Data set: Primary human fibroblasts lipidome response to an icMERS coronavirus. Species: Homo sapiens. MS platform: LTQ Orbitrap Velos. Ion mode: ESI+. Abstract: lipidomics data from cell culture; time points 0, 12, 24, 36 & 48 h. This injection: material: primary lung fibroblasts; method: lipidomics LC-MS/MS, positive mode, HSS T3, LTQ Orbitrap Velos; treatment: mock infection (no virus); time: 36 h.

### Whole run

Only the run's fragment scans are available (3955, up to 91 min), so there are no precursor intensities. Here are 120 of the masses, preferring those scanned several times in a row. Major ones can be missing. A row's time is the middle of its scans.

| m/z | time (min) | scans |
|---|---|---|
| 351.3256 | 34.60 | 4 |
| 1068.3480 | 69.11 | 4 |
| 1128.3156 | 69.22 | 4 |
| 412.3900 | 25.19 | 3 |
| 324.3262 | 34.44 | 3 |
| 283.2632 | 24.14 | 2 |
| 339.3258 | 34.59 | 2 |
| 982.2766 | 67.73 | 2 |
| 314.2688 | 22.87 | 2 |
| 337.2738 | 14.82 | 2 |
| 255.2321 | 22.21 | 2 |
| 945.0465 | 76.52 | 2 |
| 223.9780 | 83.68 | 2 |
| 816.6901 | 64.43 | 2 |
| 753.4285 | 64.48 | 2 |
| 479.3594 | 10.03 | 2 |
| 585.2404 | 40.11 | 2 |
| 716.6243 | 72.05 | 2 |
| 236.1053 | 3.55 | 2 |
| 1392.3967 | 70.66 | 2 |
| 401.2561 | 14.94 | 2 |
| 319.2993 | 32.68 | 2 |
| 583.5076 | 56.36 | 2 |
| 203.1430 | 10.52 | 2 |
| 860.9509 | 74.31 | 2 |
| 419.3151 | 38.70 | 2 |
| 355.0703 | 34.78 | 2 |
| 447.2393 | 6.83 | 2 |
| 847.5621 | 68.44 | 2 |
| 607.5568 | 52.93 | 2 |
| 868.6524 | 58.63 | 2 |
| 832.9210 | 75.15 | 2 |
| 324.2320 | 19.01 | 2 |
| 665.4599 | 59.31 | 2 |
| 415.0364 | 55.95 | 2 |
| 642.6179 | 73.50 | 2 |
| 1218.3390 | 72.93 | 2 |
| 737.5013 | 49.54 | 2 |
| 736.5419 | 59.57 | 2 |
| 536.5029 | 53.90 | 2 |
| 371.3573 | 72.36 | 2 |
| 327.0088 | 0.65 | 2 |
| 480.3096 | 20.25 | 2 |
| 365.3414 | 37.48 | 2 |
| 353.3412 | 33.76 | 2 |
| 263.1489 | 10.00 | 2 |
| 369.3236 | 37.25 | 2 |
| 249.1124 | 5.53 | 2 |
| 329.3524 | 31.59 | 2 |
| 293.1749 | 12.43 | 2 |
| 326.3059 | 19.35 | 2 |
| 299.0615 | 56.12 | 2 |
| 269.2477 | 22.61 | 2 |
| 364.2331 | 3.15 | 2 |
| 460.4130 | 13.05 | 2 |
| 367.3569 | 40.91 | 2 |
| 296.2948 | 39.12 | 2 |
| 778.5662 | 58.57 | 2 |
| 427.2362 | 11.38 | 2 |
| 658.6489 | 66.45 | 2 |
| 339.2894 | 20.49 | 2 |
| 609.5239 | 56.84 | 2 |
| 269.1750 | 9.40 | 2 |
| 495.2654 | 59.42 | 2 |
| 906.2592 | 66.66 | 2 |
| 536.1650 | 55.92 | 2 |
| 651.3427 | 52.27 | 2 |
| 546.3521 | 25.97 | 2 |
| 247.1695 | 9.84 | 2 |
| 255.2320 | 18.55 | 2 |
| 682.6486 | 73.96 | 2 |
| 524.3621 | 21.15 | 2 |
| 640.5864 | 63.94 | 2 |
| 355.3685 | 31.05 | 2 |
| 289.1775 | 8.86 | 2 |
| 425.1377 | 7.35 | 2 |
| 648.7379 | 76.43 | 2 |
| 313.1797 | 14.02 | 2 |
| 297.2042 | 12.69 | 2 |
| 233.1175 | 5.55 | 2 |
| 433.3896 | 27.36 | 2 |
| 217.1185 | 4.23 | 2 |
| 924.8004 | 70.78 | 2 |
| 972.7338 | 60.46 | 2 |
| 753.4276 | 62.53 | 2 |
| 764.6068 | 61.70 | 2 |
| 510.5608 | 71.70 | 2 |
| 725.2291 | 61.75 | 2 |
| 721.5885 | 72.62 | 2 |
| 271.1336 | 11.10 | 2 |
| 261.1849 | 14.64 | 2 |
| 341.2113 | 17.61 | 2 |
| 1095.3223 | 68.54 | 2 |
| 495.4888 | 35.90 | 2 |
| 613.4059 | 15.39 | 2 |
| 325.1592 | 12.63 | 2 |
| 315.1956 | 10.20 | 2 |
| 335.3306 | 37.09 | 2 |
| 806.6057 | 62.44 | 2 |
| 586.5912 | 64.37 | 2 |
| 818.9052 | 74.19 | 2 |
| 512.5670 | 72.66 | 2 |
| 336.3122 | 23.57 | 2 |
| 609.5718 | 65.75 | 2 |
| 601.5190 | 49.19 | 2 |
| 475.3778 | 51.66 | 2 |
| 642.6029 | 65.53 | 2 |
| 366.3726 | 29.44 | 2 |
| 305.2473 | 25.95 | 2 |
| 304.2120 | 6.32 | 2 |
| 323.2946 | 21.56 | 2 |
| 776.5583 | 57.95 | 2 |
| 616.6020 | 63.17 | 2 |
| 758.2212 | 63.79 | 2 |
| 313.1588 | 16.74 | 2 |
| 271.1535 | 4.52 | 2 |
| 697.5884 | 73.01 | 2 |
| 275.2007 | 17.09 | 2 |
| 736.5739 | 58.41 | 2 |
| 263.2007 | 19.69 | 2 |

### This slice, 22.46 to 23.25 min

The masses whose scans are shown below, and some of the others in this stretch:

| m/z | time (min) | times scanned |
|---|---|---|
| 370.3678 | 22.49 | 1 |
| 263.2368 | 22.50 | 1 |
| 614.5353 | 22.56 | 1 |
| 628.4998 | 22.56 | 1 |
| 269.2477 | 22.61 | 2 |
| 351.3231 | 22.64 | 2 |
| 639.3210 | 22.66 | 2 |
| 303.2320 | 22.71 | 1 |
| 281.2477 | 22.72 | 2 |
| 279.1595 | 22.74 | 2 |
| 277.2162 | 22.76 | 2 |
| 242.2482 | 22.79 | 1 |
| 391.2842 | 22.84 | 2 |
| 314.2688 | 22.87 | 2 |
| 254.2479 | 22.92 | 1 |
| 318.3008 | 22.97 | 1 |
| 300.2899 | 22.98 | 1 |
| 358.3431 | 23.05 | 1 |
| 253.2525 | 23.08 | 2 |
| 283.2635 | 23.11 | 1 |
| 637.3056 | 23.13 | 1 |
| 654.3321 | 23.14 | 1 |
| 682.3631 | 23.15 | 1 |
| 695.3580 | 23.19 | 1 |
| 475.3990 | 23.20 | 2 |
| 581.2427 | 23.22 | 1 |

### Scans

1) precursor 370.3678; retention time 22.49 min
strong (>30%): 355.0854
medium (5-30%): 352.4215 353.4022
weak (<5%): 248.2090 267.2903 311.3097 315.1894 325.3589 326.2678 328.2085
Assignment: Tentative composition C23H48NO2+. Some main peaks are unassigned, so the spectrum may be mixed.

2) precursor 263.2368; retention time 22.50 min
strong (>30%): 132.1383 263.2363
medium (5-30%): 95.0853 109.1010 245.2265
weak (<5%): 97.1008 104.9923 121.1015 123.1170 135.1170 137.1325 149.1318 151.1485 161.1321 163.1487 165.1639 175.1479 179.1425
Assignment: Ion formula C18H31O+; adduct and structure open.

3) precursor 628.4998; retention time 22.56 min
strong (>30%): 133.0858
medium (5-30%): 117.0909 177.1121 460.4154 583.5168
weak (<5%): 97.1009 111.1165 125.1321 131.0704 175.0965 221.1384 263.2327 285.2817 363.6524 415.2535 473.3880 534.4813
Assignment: Ion C32H70NO10+, likely [M+NH4]+ of C32H66O10; structure open. Likely class: Organooxygen compounds.
Peak formulas, by exact mass: 97.1009 C7H13+; 117.0909 C6H13O2+; 133.0858 C6H13O3+; 177.1121 C8H17O4+; 221.1384 C10H21O5+
Candidates for C32H66O10 [M+NH4]+, with the chance of each: CCCCCCCCCCCCCCOCCOCCOCCOCCOCCOCCOCCOCCOCCO: 0.50; not listed: 0.50

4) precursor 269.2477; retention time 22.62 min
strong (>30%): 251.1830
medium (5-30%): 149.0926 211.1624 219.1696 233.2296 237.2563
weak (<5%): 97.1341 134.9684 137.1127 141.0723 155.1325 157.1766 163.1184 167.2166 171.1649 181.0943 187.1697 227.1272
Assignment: Ion formula C17H33O2+; adduct and structure open. A better scan would help confirm this. Some main peaks are unassigned, so the spectrum may be mixed.

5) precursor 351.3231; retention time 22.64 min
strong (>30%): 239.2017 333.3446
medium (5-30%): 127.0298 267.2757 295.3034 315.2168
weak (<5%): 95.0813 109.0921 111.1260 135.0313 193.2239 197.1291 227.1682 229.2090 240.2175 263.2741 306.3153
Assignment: Tentative composition C19H39N6+. A better scan would help confirm this. Some main peaks are unassigned, so the spectrum may be mixed.

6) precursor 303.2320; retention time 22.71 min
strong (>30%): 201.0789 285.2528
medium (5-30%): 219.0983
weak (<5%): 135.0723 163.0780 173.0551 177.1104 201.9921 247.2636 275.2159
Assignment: Tentative composition C20H31O2+. A better scan would help confirm this. Some main peaks are unassigned, so the spectrum may be mixed.

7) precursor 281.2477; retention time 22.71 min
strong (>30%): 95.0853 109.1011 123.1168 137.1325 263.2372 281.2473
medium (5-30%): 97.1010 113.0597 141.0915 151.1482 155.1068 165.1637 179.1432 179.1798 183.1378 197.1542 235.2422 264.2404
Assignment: Ion formula C18H33O2+; adduct and structure open.
Peak formulas, by exact mass: 95.0853 C7H11+; 97.1010 C7H13+; 109.1011 C8H13+; 113.0597 C6H9O2+; 123.1168 C9H15+; 137.1325 C10H17+; 141.0915 C8H13O2+; 151.1482 C11H19+; 155.1068 C9H15O2+; 165.1637 C12H21+; 179.1432 C12H19O+; 179.1798 C13H23+; 183.1378 C11H19O2+ (C7H14 lost); 197.1542 C12H21O2+ (C6H12 lost); 235.2422 C17H31+ (CH2O2 lost); 263.2372 C18H31O+ (H2O lost); 281.2473 precursor

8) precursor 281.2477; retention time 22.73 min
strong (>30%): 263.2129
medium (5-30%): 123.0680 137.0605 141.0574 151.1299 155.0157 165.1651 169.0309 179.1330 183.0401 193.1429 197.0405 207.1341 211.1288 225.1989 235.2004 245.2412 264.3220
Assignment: Ion formula C18H33O2+; adduct and structure open. A better scan would help confirm this. Some main peaks are unassigned, so the spectrum may be mixed.

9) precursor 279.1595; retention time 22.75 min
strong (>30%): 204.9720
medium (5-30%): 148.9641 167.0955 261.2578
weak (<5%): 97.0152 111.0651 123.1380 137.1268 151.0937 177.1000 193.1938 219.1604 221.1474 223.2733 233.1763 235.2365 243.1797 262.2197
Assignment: Ion formula C16H23O4+; adduct and structure open. A better scan would help confirm this. Some main peaks are unassigned, so the spectrum may be mixed.

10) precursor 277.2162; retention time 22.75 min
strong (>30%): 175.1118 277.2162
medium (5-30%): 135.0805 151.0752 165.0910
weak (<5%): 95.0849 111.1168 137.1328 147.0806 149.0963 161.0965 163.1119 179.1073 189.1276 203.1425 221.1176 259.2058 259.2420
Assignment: Ion formula C18H29O2+; adduct and structure open.
Peak formulas, by exact mass: 111.1168 C8H15+; 135.0805 C9H11O+; 137.1328 C10H17+; 147.0806 C10H11O+; 149.0963 C10H13O+; 151.0752 C9H11O2+; 161.0965 C11H13O+; 163.1119 C11H15O+; 165.0910 C10H13O2+; 175.1118 C12H15O+; 179.1073 C11H15O2+ (C7H14 lost); 189.1276 C13H17O+ (C5H12O lost); 203.1425 C14H19O+ (C4H10O lost); 259.2058 C18H27O+ (H2O lost); 277.2162 precursor

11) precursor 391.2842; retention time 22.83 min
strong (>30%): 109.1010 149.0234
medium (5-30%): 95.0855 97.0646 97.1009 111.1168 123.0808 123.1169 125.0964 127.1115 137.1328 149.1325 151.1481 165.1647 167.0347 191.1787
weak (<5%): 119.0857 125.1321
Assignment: Ion C24H39O4+, likely [M+H]+ of C24H38O4; structure open.
Peak formulas, by exact mass: 95.0855 C7H11+; 97.0646 C6H9O+; 97.1009 C7H13+; 109.1010 C8H13+; 111.1168 C8H15+; 119.0857 C9H11+; 123.0808 C8H11O+; 123.1169 C9H15+; 125.0964 C8H13O+; 127.1115 C8H15O+; 137.1328 C10H17+; 149.0234 C8H5O3+; 149.1325 C11H17+; 151.1481 C11H19+; 165.1647 C12H21+; 167.0347 C8H7O4+; 191.1787 C14H23+

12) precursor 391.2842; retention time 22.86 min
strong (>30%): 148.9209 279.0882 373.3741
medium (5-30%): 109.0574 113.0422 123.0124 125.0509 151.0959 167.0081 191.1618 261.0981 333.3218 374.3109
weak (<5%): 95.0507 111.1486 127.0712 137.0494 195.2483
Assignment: Ion formula C24H39O4+; adduct and structure open. A better scan would help confirm this. Some main peaks are unassigned, so the spectrum may be mixed.

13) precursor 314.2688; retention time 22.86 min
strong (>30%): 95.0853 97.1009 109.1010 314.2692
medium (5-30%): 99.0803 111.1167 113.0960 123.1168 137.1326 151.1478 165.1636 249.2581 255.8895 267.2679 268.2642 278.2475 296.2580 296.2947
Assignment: Ion C18H36NO3+, likely [M+H]+ of C18H35NO3; structure open.
Peak formulas, by exact mass: 95.0853 C7H11+; 97.1009 C7H13+; 99.0803 C6H11O+; 109.1010 C8H13+; 111.1167 C8H15+; 113.0960 C7H13O+; 123.1168 C9H15+; 137.1326 C10H17+; 151.1478 C11H19+; 165.1636 C12H21+; 268.2642 C17H34NO+ (CH2O2 lost); 278.2475 C18H32NO+ (2 H2O lost); 296.2580 C18H34NO2+ (H2O lost); 314.2692 precursor

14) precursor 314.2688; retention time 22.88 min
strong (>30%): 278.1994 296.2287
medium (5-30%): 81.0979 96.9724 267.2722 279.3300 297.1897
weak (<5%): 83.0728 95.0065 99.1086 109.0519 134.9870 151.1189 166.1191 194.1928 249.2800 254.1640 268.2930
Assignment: Tentative composition C18H36NO3+. Some main peaks are unassigned, so the spectrum may be mixed.

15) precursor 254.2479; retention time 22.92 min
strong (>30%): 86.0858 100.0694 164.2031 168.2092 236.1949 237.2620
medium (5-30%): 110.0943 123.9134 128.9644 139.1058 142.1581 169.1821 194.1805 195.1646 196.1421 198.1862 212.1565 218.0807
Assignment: Tentative composition C16H32NO+. Some main peaks are unassigned, so the spectrum may be mixed.

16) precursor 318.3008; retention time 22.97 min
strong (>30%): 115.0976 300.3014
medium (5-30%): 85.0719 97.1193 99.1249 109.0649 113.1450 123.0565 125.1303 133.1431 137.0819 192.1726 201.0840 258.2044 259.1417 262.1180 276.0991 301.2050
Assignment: Tentative composition C18H40NO3+. Some main peaks are unassigned, so the spectrum may be mixed.

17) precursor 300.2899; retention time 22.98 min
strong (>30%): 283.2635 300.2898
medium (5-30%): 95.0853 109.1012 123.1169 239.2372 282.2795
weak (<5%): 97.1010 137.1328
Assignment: [M+H]+ of C18H37NO2; probably Palmitoylethanolamide, CCCCCCCCCCCCCCCC(=O)NCCO or a near isomer.
Peak formulas, by exact mass: 95.0853 C7H11+; 97.1010 C7H13+; 109.1012 C8H13+; 123.1169 C9H15+; 239.2372 C16H31O+ (C2H7NO lost); 282.2795 C18H36NO+ (H2O lost); 283.2635 C18H35O2+ (NH3 lost); 300.2898 precursor

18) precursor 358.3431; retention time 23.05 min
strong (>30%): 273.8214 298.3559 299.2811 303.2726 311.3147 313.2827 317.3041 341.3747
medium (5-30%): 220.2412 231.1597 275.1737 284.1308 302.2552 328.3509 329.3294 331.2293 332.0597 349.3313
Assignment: Tentative composition C20H44N3O2+. A better scan would help confirm this.

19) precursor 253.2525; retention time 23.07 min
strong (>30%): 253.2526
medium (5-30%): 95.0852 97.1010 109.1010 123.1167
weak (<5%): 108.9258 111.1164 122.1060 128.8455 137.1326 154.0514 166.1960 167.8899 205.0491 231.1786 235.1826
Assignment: Ion formula C17H33O+; adduct and structure open.
Peak formulas, by exact mass: 95.0852 C7H11+; 97.1010 C7H13+; 109.1010 C8H13+; 111.1164 C8H15+; 123.1167 C9H15+; 137.1326 C10H17+; 253.2526 precursor

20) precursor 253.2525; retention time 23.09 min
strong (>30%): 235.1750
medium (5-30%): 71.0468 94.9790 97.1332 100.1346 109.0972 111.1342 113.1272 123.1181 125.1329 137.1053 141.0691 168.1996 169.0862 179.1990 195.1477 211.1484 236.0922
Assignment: Ion formula C17H33O+; adduct and structure open. A better scan would help confirm this. Some main peaks are unassigned, so the spectrum may be mixed.

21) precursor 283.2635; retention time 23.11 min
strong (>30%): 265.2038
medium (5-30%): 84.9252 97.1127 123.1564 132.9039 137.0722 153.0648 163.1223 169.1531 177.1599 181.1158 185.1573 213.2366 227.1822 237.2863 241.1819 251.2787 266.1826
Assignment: Tentative composition C18H35O2+. A better scan would help confirm this.

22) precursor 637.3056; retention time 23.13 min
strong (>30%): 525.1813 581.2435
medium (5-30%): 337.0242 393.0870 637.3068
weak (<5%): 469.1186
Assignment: Tentative composition C33H51O8P2+. Another ion of the same compound would help confirm this.
Peak formulas, by exact mass: 337.0242 C11H15O8P2+; 393.0870 C15H23O8P2+; 469.1186 C21H27O8P2+; 525.1813 C25H35O8P2+; 581.2435 C29H43O8P2+ (C4H8 lost); 637.3068 precursor

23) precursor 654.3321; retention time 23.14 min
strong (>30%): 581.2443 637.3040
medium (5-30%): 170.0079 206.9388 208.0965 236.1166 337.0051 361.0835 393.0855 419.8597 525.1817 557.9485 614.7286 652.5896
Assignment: Tentative composition C33H54NO8P2+.
Peak formulas, by exact mass: 170.0079 C6H4NO5+; 208.0965 C11H14NO3+; 393.0855 C15H23O8P2+; 525.1817 C25H35O8P2+; 581.2443 C29H43O8P2+ (C4H11N lost); 637.3040 C33H51O8P2+ (NH3 lost)
Candidates for C33H50O8P2 [M+NH4]+, with the chance of each: CC(C)(C)c1ccc(OP2(=O)OCC3(CO2)COP(=O)(Oc2ccc(C(C)(C)C)cc2C(C)(C)C)OC3)c(C(C)(C)C)c1: 0.17; not listed: 0.83

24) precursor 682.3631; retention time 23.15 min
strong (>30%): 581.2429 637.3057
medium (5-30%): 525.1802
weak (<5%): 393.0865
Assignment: Precursor loses C2H7N to 637.3057. Tentative formulas, best first: C31H56NO15+ 0.72. Under C31H56NO15+: fragments: 637.3057 C29H49O15+, 581.2429 C25H41O15+, 525.1802 C21H33O15+. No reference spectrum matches.

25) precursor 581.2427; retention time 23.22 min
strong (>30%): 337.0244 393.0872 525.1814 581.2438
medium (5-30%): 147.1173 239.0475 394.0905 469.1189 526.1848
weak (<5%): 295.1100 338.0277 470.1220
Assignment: Precursor loses C4H8 to 525.1814. By mass alone: 147.1173 C11H15+. Formula: undetermined. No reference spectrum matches.

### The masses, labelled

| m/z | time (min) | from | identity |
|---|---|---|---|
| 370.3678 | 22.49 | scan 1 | tentatively C23H48NO2+ (the spectrum may be mixed) |
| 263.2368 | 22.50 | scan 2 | probably C18H31O+ |
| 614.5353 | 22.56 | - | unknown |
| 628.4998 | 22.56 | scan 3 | probably C32H66O10 [M+NH4]+ |
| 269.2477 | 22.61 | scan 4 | probably C17H33O2+ (the spectrum may be mixed) |
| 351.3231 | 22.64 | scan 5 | tentatively C19H39N6+ (the spectrum may be mixed) |
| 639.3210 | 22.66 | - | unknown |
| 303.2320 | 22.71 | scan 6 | tentatively C20H31O2+ (the spectrum may be mixed) |
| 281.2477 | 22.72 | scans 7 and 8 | C18H33O2+ |
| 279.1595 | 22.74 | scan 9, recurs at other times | probably C16H23O4+ (the spectrum may be mixed) (perhaps background, or a peak's tail) |
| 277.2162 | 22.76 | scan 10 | C18H29O2+ |
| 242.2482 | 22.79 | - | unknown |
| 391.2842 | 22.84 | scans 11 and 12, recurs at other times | probably C24H38O4 [M+H]+ (perhaps background, or a peak's tail) |
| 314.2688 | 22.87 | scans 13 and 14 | probably C18H35NO3 [M+H]+ |
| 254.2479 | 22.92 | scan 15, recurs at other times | tentatively C16H32NO+ (the spectrum may be mixed) (perhaps background, or a peak's tail) |
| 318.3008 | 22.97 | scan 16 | tentatively C18H40NO3+ (the spectrum may be mixed) |
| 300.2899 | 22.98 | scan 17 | likely Palmitoylethanolamide or an isomer, C18H37NO2 [M+H]+ |
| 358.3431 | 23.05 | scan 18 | tentatively C20H44N3O2+ |
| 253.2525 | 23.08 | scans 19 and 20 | C17H33O+ |
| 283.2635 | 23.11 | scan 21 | tentatively C18H35O2+ |
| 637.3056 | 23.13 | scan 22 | tentatively C33H51O8P2+ |
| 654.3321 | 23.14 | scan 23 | tentatively C33H54NO8P2+ |
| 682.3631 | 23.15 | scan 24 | unknown |
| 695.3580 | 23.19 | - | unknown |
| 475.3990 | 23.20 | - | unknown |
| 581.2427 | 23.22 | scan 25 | unknown |